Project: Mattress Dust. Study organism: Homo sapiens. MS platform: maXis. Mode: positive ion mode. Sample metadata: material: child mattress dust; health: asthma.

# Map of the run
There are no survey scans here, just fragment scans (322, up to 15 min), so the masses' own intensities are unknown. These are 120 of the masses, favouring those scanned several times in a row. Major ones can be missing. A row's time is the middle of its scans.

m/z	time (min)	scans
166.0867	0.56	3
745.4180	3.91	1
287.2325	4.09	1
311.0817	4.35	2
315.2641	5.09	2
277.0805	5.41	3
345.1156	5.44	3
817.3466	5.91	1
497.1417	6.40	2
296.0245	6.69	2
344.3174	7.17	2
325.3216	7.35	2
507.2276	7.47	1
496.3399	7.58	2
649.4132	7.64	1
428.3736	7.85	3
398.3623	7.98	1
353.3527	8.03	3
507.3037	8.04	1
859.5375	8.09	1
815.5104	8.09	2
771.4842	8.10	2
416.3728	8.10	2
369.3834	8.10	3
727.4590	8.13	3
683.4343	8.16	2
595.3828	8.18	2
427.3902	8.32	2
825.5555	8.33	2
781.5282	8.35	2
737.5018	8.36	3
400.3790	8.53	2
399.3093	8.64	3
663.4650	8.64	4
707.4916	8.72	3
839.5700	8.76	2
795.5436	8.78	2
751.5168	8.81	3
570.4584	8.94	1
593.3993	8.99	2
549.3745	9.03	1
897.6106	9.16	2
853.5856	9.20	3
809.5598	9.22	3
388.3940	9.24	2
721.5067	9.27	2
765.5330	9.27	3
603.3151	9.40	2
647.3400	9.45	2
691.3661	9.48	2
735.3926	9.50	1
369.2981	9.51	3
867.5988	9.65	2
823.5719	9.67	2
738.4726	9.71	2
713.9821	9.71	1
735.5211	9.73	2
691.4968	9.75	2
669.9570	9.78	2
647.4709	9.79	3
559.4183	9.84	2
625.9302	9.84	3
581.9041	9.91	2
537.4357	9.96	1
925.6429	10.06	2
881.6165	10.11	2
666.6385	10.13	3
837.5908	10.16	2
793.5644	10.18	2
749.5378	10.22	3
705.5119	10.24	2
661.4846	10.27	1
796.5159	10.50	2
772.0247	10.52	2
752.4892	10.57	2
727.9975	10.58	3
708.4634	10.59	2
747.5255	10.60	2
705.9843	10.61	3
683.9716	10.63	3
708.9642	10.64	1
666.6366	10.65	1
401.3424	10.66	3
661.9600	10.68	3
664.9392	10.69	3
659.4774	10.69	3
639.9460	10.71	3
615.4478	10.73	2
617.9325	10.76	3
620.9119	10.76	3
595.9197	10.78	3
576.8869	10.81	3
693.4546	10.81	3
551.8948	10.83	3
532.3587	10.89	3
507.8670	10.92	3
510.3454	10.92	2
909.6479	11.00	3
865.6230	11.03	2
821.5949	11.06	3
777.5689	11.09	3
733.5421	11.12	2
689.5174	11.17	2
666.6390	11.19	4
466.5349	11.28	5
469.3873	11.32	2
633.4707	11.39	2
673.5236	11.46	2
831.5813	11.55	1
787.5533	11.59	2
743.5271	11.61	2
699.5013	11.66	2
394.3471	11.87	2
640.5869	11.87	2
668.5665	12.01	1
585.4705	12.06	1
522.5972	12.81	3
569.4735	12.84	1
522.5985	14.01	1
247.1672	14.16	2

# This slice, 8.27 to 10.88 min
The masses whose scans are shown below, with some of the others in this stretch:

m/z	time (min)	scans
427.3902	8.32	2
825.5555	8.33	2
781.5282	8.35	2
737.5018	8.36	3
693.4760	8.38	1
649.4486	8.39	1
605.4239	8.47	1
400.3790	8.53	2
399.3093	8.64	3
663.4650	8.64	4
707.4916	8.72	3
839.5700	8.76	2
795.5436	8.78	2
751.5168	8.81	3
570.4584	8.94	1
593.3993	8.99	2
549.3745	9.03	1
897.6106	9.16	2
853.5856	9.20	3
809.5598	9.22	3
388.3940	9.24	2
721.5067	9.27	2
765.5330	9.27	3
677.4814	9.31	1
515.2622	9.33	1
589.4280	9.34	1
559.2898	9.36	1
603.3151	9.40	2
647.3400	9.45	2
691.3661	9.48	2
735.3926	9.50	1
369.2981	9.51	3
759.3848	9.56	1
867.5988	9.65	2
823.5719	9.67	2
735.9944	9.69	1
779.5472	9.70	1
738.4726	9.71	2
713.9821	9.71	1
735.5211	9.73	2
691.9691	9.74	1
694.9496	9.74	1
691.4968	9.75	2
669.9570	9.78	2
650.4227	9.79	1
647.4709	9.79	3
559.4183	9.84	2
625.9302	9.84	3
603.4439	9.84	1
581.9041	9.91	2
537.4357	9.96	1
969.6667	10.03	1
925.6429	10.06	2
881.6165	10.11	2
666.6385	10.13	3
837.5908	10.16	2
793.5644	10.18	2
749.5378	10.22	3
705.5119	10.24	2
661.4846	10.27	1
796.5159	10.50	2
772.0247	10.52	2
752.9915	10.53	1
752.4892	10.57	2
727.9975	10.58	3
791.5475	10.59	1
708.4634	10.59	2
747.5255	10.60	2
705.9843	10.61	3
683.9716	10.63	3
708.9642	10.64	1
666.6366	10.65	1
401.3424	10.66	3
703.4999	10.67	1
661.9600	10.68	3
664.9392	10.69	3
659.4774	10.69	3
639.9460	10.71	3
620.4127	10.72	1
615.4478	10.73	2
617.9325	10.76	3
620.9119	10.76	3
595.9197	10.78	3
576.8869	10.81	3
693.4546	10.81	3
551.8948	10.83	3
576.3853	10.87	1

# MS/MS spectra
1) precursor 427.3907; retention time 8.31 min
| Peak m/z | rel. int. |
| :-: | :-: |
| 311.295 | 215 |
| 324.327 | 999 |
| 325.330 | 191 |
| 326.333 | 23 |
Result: Tentatively carboxymethyl-dimethyl-[3-(octadecanoylamino)propyl]azanium, CCCCCCCCCCCCCCCCCC(=O)NCCC[N+](C)(C)CC(=O)[O-] or a related isomer (C25H50N2O3, [M+H]+). Confidence 0.53.
Peak formulas, by exact mass: 311.295: C20H39O2+; 324.327: C21H42NO+

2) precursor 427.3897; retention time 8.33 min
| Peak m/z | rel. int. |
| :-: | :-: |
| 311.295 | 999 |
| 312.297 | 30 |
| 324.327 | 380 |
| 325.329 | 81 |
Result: Tentatively carboxymethyl-dimethyl-[3-(octadecanoylamino)propyl]azanium, CCCCCCCCCCCCCCCCCC(=O)NCCC[N+](C)(C)CC(=O)[O-] or a related isomer (C25H50N2O3, [M+H]+). Confidence 0.53.
Peak formulas, by exact mass: 311.295: C20H39O2+; 324.327: C21H42NO+

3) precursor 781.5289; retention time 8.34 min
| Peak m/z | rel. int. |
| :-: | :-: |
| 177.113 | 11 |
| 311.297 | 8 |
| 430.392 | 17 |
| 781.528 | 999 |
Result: Tentative composition C38H78NaO14+. This ion alone may not settle the call. Confidence 0.72.
Peak formulas, by exact mass: 177.113: C8H17O4+; 311.297: C20H39O2+; 781.528: C38H78NaO14+ precursor

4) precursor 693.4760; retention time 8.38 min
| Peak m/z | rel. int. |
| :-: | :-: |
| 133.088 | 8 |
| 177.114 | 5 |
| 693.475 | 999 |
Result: The ion is C34H70NaO12+. This ion alone may not settle the call.

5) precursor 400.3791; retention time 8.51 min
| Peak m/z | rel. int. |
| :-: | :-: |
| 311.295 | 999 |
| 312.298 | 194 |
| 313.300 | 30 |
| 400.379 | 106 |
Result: Tentatively 2-hydroxyethyl-dimethyl-(2-octadecanoyloxyethyl)azanium, CCCCCCCCCCCCCCCCCC(=O)OCC[N+](C)(C)CCO or a related isomer (C24H50NO3, [M]+). Confidence 0.59.
Peak formulas, by exact mass: 311.295: C20H39O2+ (C4H11NO lost); 400.379: C24H50NO3+ precursor

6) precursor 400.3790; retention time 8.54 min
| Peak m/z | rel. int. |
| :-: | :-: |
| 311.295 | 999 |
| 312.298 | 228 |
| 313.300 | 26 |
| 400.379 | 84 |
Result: Tentatively 2-hydroxyethyl-dimethyl-(2-octadecanoyloxyethyl)azanium, CCCCCCCCCCCCCCCCCC(=O)OCC[N+](C)(C)CCO or a related isomer (C24H50NO3, [M]+). Confidence 0.59.
Peak formulas, by exact mass: 311.295: C20H39O2+ (C4H11NO lost); 400.379: C24H50NO3+ precursor

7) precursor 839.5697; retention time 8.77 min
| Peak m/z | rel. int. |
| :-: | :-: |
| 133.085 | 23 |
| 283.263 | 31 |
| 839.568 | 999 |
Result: Tentative composition C41H84NaO15+. A better scan would help confirm this. Confidence 0.70.
Peak formulas, by exact mass: 133.085: C6H13O3+; 283.263: C18H35O2+; 839.568: C41H84NaO15+ precursor
Possible structures for C41H84O15 [M+Na]+ (probability): CCCCCCCCCCCCCOCCOCCOCCOCCOCCOCCOCCOCCOCCOCCOCCOCCOCCOCCO: 29%; CC(C)CCCCCCCCCCOCCOCCOCCOCCOCCOCCOCCOCCOCCOCCOCCOCCOCCOCCO: 3%; something else: 68%

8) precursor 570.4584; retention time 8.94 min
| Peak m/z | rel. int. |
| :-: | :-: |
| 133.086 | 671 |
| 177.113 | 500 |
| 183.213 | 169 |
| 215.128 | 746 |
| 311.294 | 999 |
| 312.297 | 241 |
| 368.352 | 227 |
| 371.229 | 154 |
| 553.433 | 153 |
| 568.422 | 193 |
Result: C29H64NO9+; most likely C29H60O9 as [M+NH4]+. No structure assigned. Confidence 0.92. Class: Organooxygen compounds. A better scan would help confirm this.
Peak formulas, by exact mass: 133.086: C6H13O3+; 177.113: C8H17O4+; 183.213: C13H27+; 215.128: C11H19O4+; 311.294: C20H39O2+; 371.229: C16H35O9+; 553.433: C29H61O9+ (NH3 lost)
Possible structures for C29H60O9 [M+NH4]+ (probability): CCCCCCCCCCCCCOCCOCCOCCOCCOCCOCCOCCOCCO: 25%; CC(C)CCCCCCCCCCOCCOCCOCCOCCOCCOCCOCCOCCO: 9%; something else: 66%

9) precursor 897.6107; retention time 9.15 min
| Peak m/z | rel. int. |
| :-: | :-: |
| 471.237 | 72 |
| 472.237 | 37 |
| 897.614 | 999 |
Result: The ion is C44H90NaO16+. This ion alone may not settle the call.

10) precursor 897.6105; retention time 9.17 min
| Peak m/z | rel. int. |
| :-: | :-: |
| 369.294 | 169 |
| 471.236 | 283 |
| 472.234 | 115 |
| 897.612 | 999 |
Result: C44H90NaO16+; most likely C44H90O16 as [M+Na]+. No structure assigned. This ion alone may not settle the call. Confidence 0.77.
Peak formulas, by exact mass: 369.294: C20H42NaO4+; 897.612: C44H90NaO16+ precursor

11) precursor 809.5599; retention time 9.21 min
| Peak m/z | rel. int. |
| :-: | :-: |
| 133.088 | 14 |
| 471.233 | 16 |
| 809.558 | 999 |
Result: The ion is C40H82NaO14+. This ion alone may not settle the call.

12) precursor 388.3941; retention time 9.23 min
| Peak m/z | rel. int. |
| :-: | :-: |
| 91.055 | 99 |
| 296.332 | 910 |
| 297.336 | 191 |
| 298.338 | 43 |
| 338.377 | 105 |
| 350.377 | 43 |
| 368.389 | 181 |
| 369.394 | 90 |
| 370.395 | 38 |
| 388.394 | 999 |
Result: N-Benzyldimethylstearyl ammonium, CCCCCCCCCCCCCCCCCC[N+](C)(C)Cc1ccccc1 or a close isomer (C27H50N, [M]+). Confidence 0.99. Class: Benzene and substituted derivatives.
Peak formulas, by exact mass: 91.055: C7H7+; 296.332: C20H42N+ (C7H8 lost); 338.377: C23H48N+ (C4H2 lost); 350.377: C24H48N+ (C3H2 lost); 388.394: C27H50N+ precursor

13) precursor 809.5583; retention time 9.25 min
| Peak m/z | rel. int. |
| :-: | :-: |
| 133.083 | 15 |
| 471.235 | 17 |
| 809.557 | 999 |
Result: The ion is C40H82NaO14+. This ion alone may not settle the call.

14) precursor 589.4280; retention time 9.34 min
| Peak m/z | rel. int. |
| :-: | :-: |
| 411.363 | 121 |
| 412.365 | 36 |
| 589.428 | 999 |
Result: Tentative composition C32H61O9+. A better scan would help confirm this. Confidence 0.80.
Peak formulas, by exact mass: 411.363: C29H47O+; 589.428: C32H61O9+ precursor
Possible structures for C32H60O9 [M+H]+ (probability): C=C(C)C(=O)OCCOCCOCCOCCOCCOCCOC(=O)CCCCCCCCCCCCCCC: 17%; something else: 83%

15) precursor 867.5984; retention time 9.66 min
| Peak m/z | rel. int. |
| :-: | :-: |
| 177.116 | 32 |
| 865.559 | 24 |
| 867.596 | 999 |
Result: Tentative composition C43H88NaO15+. A better scan would help confirm this.

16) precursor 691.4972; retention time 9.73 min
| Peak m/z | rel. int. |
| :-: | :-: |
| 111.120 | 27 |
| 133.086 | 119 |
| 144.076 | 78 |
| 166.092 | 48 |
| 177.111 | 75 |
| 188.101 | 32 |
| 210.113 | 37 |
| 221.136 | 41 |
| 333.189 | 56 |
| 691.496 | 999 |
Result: C35H72NaO11+; most likely C35H72O11 as [M+Na]+. No structure assigned. Confidence 0.78.
Peak formulas, by exact mass: 133.086: C6H13O3+; 177.111: C8H17O4+; 221.136: C10H21O5+; 691.496: C35H72NaO11+ precursor
Possible structures for C35H72O11 [M+Na]+ (probability): CCCCCCCCCCCCCCCOCCOCCOCCOCCOCCOCCOCCOCCOCCOCCO: 45%; CCCCCCCCCCCCCOCCOCCOCCOCCOCCOCCOCCOCCOCCOCCOCC: 9%; CCCCCCCCCCCCOCC(C)OCC(C)OCC(C)OCCOCCOCCOCCOCCOCCOCCO: 5%; something else: 41%

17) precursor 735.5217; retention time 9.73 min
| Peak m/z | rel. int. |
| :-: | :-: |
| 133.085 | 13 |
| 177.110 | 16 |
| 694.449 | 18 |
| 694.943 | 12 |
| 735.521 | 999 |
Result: The ion is C37H76NaO12+. This ion alone may not settle the call.

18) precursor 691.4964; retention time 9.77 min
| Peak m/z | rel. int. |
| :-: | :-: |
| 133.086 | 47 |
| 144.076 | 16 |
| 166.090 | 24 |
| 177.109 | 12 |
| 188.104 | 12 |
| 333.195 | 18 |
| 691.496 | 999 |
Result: Tentative composition C35H72NaO11+. This ion alone may not settle the call.

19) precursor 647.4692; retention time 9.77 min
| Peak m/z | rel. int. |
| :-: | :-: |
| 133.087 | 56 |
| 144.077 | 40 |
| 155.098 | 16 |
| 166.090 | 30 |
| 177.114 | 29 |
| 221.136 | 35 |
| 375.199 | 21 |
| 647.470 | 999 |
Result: C33H68NaO10+; most likely C33H68O10 as [M+Na]+. No structure assigned. Confidence 0.87. Class: Organooxygen compounds. This ion alone may not settle the call.
Peak formulas, by exact mass: 133.087: C6H13O3+; 221.136: C10H21O5+; 375.199: C16H32NaO8+; 647.470: C33H68NaO10+ precursor

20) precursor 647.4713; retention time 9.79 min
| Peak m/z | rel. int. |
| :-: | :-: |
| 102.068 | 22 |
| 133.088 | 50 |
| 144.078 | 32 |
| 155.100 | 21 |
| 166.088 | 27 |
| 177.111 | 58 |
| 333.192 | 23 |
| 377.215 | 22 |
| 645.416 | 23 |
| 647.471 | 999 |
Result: Tentative composition C33H68NaO10+. A better scan would help confirm this. Confidence 0.72.
Peak formulas, by exact mass: 177.111: C8H17O4+; 377.215: C16H34NaO8+; 647.471: C33H68NaO10+ precursor
Possible structures for C33H68O10 [M+Na]+ (probability): CCCCCCCCCCCCCCCOCCOCCOCCOCCOCCOCCOCCOCCOCCO: 15%; CCCCCCCCCCCCOCC(C)OCC(C)OCC(C)OCCOCCOCCOCCOCCOCCO: 6%; CCCCCCCCCCCCCOCCOCCOCCOCCOCCOCCOCCOCCOCCOCC: 5%; something else: 74%

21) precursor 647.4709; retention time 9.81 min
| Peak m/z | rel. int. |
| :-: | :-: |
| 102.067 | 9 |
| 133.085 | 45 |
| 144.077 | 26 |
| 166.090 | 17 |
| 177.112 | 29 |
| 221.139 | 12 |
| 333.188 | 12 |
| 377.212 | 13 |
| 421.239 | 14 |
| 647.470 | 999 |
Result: C33H68NaO10+; most likely C33H68O10 as [M+Na]+. No structure assigned. Confidence 0.75.
Peak formulas, by exact mass: 133.085: C6H13O3+; 177.112: C8H17O4+; 221.139: C10H21O5+; 377.212: C16H34NaO8+; 421.239: C18H38NaO9+; 647.470: C33H68NaO10+ precursor
Possible structures for C33H68O10 [M+Na]+ (probability): CCCCCCCCCCCCCCCOCCOCCOCCOCCOCCOCCOCCOCCOCCO: 39%; CCCCCCCCCCCCCOCCOCCOCCOCCOCCOCCOCCOCCOCCOCC: 12%; CCCCCCCCCCCCOCC(C)OCC(C)OCC(C)OCCOCCOCCOCCOCCOCCO: 5%; something else: 44%

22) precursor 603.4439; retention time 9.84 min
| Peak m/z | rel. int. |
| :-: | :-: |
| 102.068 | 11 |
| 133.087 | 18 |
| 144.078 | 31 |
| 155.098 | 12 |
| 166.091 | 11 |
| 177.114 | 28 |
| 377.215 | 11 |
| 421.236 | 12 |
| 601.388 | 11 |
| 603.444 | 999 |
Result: C31H64NaO9+; most likely C31H64O9 as [M+Na]+. No structure assigned. Confidence 0.70.
Peak formulas, by exact mass: 377.215: C16H34NaO8+; 421.236: C18H38NaO9+; 603.444: C31H64NaO9+ precursor
Possible structures for C31H64O9 [M+Na]+ (probability): CCCCCCCCCCCCCCCOCCOCCOCCOCCOCCOCCOCCOCCO: 36%; CCCCCCCCCCCCCOCCOCCOCCOCCOCCOCCOCCOCCOCC: 17%; CCCCCCCCCCCCOCC(C)OCC(C)OCC(C)OCCOCCOCCOCCOCCO: 6%; CCCCCCCCCCCCCOCC(C)OCC(C)OCCOCCOCCOCCOCCOCCO: 6%; something else: 35%

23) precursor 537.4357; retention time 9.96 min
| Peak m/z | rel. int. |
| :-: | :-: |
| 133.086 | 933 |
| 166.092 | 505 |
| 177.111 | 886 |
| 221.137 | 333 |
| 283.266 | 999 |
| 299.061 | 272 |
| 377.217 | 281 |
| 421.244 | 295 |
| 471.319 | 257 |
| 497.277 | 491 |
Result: Tentative composition C29H61O8+. Confidence 0.73.
Peak formulas, by exact mass: 283.266: C18H35O2+
Possible structures for C29H60O8 [M+H]+ (probability): CCCCCCCCCCCCCCCOCCOCCOCCOCCOCCOCCOCCO: 44%; CCCCCCCCCCCCCOCC(C)OCC(C)OCCOCCOCCOCCOCCO: 4%; something else: 52%

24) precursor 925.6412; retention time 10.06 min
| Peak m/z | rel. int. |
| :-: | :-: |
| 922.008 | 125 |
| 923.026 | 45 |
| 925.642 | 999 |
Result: The ion is C46H94NaO16+. This ion alone may not settle the call.

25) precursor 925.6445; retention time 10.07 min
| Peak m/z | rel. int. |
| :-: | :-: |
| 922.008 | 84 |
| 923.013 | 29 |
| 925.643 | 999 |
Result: Tentative composition C46H94NaO16+. This ion alone may not settle the call.

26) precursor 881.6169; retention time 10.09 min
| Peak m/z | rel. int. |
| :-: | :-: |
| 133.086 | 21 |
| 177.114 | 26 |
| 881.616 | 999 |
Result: C44H90NaO15+; most likely C44H90O15 as [M+Na]+. No structure assigned. This ion alone may not settle the call. Confidence 0.83.
Peak formulas, by exact mass: 133.086: C6H13O3+; 177.114: C8H17O4+; 881.616: C44H90NaO15+ precursor

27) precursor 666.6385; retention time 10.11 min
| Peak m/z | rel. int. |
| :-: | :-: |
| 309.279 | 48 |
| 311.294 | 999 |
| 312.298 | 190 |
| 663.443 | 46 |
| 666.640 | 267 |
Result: Tentative composition C42H84NO4+. Confidence 0.64.
Peak formulas, by exact mass: 309.279: C20H37O2+; 311.294: C20H39O2+; 666.640: C42H84NO4+ precursor

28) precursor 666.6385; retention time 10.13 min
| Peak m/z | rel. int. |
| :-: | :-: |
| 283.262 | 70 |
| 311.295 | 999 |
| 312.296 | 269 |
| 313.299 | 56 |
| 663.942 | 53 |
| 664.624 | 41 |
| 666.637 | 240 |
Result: Tentative composition C42H84NO4+. Confidence 0.64.
Peak formulas, by exact mass: 283.262: C18H35O2+; 311.295: C20H39O2+; 666.637: C42H84NO4+ precursor

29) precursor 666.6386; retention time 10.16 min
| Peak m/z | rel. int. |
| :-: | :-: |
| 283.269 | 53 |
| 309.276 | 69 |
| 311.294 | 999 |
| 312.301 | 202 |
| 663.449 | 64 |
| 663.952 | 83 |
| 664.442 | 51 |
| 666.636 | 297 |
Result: Tentative composition C42H84NO4+. Confidence 0.64.
Peak formulas, by exact mass: 309.276: C20H37O2+; 311.294: C20H39O2+; 666.636: C42H84NO4+ precursor

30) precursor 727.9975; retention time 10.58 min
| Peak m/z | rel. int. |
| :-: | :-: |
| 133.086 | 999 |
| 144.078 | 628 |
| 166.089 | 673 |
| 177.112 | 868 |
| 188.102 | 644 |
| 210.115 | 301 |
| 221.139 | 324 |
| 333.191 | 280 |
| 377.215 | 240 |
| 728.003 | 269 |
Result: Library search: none. No formula scored well.

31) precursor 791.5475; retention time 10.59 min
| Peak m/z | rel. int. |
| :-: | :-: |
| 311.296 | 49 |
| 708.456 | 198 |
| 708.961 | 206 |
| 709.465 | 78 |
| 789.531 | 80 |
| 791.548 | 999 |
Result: The ion is C40H80NaO13+. This ion alone may not settle the call. Confidence 0.92.
Peak formulas, by exact mass: 311.296: C20H39O2+; 791.548: C40H80NaO13+ precursor

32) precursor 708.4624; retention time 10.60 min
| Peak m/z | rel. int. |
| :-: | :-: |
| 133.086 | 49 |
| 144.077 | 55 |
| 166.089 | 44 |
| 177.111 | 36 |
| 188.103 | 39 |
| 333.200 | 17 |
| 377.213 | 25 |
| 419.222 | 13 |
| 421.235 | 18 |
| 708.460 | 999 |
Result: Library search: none. Tentative formulas, best first: C39H67NO8P+ 0.08.

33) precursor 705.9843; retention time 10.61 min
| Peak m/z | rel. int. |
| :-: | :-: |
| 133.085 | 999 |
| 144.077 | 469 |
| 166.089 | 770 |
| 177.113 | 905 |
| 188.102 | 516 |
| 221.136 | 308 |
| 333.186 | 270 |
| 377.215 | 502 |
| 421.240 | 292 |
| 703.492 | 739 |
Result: Ion C18H21BrF3KN5O14+; neutral C18H21BrF3N5O14, RDBE 9; structure open.
Peak formulas, by exact mass: 133.085: C6H13O3+; 144.077: C5H10N3O2+

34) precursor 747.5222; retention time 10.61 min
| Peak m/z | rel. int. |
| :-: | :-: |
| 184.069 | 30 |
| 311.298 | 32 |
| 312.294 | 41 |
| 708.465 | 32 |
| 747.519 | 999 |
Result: Tentative composition C38H76NaO12+. A better scan would help confirm this.

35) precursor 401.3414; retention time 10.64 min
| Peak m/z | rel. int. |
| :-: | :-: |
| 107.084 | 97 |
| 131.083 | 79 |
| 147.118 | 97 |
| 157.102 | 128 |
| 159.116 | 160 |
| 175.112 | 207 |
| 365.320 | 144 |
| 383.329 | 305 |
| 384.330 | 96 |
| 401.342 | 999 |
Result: Level 3: C27H44O2 | [M+H]+ | 7-Oxocholesterol or isomer | C1(C(C)CCCC(C)C)CCC2C3C(=O)C=C4CC(O)CCC4(C)C3CCC12C.
Peak formulas, by exact mass: 107.084: C8H11+; 147.118: C11H15+; 157.102: C12H13+; 159.116: C12H15+; 175.112: C12H15O+; 365.320: C27H41+ (2 H2O lost); 383.329: C27H43O+ (H2O lost); 401.342: C27H45O2+ precursor

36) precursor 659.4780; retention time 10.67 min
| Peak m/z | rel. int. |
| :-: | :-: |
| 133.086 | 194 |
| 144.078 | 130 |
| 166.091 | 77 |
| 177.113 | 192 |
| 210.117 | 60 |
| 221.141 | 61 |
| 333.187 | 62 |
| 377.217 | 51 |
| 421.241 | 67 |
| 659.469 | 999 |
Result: Tentative composition C34H68NaO10+. A better scan would help confirm this. Confidence 0.66.
Possible structures for C34H68O10 [M+Na]+ (probability): CCCCCCCCCCCCCCCCCC(=O)OCCOCCOCCOCCOCCOCCOCCOCCO: 31%; CC(C)CCCCCCCCCCCCCCC(=O)OCCOCCOCCOCCOCCOCCOCCOCCO: 7%; something else: 62%

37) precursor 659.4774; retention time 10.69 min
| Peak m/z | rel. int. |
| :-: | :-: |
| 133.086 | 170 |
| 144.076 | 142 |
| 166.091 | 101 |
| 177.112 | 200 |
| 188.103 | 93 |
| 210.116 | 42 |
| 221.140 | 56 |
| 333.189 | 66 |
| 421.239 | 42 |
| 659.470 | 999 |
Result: Tentative composition C34H68NaO10+. A better scan would help confirm this. Confidence 0.62.
Possible structures for C34H68O10 [M+Na]+ (probability): CCCCCCCCCCCCCCCCCC(=O)OCCOCCOCCOCCOCCOCCOCCOCCO: 36%; something else: 64%

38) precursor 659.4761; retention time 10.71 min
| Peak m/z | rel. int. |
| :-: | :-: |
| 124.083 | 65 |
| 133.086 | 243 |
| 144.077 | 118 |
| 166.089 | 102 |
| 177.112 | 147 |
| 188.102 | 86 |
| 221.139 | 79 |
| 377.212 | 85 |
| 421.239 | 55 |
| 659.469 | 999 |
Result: Tentatively CCCCCCCCCCCCCCCCCC(=O)OCCOCCOCCOCCOCCOCCOCCOCCO or a related isomer (C34H68O10, [M+Na]+). A better scan would help confirm this. Confidence 0.52.

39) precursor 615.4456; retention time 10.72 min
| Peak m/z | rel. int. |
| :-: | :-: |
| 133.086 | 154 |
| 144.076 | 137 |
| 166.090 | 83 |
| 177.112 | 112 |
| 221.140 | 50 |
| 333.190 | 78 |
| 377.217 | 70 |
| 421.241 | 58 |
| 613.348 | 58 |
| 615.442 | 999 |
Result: C32H64NaO9+; most likely C32H64O9 as [M+Na]+. No structure assigned. This ion alone may not settle the call. Confidence 0.86.

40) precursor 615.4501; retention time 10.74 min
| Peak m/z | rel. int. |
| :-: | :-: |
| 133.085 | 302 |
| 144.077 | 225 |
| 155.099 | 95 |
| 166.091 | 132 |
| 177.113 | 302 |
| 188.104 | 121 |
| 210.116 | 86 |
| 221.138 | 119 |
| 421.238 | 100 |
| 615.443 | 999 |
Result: Tentatively CCCCCCCCCCCCCCCCCC(=O)OCCOCCOCCOCCOCCOCCOCCO or a related isomer (C32H64O9, [M+Na]+). This ion alone may not settle the call. Confidence 0.55.

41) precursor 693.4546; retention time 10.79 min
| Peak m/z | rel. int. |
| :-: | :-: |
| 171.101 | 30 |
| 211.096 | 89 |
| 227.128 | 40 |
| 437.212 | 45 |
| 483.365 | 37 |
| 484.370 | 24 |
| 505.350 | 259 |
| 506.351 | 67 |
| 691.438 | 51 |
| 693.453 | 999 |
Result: Tentative composition C37H66NaO10+.
Peak formulas, by exact mass: 171.101: C9H15O3+; 227.128: C12H19O4+; 437.212: C21H34NaO8+; 693.453: C37H66NaO10+ precursor

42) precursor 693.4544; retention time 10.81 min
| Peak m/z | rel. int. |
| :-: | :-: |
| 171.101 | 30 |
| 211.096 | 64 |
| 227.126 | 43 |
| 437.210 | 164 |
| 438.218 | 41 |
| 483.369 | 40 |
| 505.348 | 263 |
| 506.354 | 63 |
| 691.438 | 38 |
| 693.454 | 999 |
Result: Tentative composition C37H66NaO10+.
Peak formulas, by exact mass: 437.210: C21H34NaO8+; 693.454: C37H66NaO10+ precursor

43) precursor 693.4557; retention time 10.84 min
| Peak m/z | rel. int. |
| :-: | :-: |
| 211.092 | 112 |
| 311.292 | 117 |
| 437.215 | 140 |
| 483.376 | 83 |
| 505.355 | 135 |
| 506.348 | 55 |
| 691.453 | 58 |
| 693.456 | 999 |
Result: Tentative composition C37H66NaO10+.
Peak formulas, by exact mass: 211.092: C9H16NaO4+; 311.292: C20H39O2+; 437.215: C21H34NaO8+; 483.376: C30H52NaO3+

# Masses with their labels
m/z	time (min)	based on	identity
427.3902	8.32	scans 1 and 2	tentatively carboxymethyl-dimethyl-[3-(octadecanoylamino)propyl]azanium or an isomer, C25H50N2O3 [M+H]+, usually a lab contaminant
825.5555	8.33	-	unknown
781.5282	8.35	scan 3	tentatively C38H78NaO14+
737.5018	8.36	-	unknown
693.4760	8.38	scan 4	probably C34H70NaO12+
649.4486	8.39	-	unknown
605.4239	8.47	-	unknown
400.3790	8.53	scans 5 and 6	tentatively 2-hydroxyethyl-dimethyl-(2-octadecanoyloxyethyl)azanium or an isomer, C24H50NO3 [M]+, usually a lab contaminant
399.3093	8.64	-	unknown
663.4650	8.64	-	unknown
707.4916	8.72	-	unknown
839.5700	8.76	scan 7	tentatively C41H84NaO15+
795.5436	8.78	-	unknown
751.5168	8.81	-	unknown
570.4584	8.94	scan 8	probably C29H60O9 [M+NH4]+
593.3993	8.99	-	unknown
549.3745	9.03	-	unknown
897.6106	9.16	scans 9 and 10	probably C44H90O16 [M+Na]+
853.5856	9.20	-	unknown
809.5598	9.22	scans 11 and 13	probably C40H82NaO14+
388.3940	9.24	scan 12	N-Benzyldimethylstearyl ammonium or an isomer, C27H50N [M]+, usually a lab contaminant
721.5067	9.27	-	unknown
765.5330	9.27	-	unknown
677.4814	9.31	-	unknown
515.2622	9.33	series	likely a PEG-type polymer or detergent, in a series with steps of C2H4O
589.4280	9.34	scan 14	tentatively C32H61O9+
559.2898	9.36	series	likely a PEG-type polymer or detergent, in a series with steps of C2H4O
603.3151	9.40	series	likely a PEG-type polymer or detergent, in a series with steps of C2H4O
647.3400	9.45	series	likely a PEG-type polymer or detergent, in a series with steps of C2H4O
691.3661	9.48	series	likely a PEG-type polymer or detergent, in a series with steps of C2H4O
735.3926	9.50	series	likely a PEG-type polymer or detergent, in a series with steps of C2H4O
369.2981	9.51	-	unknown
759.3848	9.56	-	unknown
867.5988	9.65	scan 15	tentatively C43H88NaO15+, in a PEG-type series, so probably a contaminant
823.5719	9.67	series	likely a PEG-type polymer or detergent, in a series with steps of C2H4O
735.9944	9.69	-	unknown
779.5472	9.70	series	likely a PEG-type polymer or detergent, in a series with steps of C2H4O
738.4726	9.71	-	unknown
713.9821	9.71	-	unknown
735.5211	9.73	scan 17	probably C37H76NaO12+, in a PEG-type series, so probably a contaminant
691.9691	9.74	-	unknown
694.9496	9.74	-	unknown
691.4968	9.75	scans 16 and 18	probably C35H72O11 [M+Na]+, in a PEG-type series, so probably a contaminant
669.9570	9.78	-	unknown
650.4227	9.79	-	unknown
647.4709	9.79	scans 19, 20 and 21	probably C33H68O10 [M+Na]+, in a PEG-type series, so probably a contaminant
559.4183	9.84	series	likely a PEG-type polymer or detergent, in a series with steps of C2H4O
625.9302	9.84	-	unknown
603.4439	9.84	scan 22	probably C31H64O9 [M+Na]+, in a PEG-type series, so probably a contaminant
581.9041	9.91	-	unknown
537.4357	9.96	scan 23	tentatively C29H61O8+
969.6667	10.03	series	likely a PEG-type polymer or detergent, in a series with steps of C2H4O
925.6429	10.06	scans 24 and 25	probably C46H94NaO16+, in a PEG-type series, so probably a contaminant
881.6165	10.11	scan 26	probably C44H90O15 [M+Na]+, in a PEG-type series, so probably a contaminant
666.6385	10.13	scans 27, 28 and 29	tentatively C42H84NO4+
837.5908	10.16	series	likely a PEG-type polymer or detergent, in a series with steps of C2H4O
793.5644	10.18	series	likely a PEG-type polymer or detergent, in a series with steps of C2H4O
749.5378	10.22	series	likely a PEG-type polymer or detergent, in a series with steps of C2H4O
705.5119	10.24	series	likely a PEG-type polymer or detergent, in a series with steps of C2H4O
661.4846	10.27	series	likely a PEG-type polymer or detergent, in a series with steps of C2H4O
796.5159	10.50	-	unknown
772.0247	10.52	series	likely a PEG-type polymer or detergent, in a series with steps of C2H4O
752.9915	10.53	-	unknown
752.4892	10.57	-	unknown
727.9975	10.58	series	likely a PEG-type polymer or detergent, in a series with steps of C2H4O
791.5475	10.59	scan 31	probably C40H80NaO13+
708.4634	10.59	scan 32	unknown
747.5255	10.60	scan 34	tentatively C38H76NaO12+
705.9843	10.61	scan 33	C18H21BrF3KN5O14+
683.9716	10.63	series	likely a PEG-type polymer or detergent, in a series with steps of C2H4O
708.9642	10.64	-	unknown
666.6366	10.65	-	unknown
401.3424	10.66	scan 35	tentatively 7-Oxocholesterol or an isomer, C27H44O2 [M+H]+
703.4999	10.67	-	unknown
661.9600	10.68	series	likely a PEG-type polymer or detergent, in a series with steps of C2H4O
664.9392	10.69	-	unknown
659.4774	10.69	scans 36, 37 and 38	tentatively CCCCCCCCCCCCCCCCCC(=O)OCCOCCOCCOCCOCCOCCOCCOCCO or an isomer, C34H68O10 [M+Na]+, usually a lab contaminant
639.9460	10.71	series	likely a PEG-type polymer or detergent, in a series with steps of C2H4O
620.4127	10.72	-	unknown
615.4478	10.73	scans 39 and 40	tentatively CCCCCCCCCCCCCCCCCC(=O)OCCOCCOCCOCCOCCOCCOCCO or an isomer, C32H64O9 [M+Na]+, usually a lab contaminant
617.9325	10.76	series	likely a PEG-type polymer or detergent, in a series with steps of C2H4O
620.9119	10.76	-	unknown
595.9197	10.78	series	likely a PEG-type polymer or detergent, in a series with steps of C2H4O
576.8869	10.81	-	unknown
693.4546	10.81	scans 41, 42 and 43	tentatively C37H66NaO10+
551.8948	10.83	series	likely a PEG-type polymer or detergent, in a series with steps of C2H4O
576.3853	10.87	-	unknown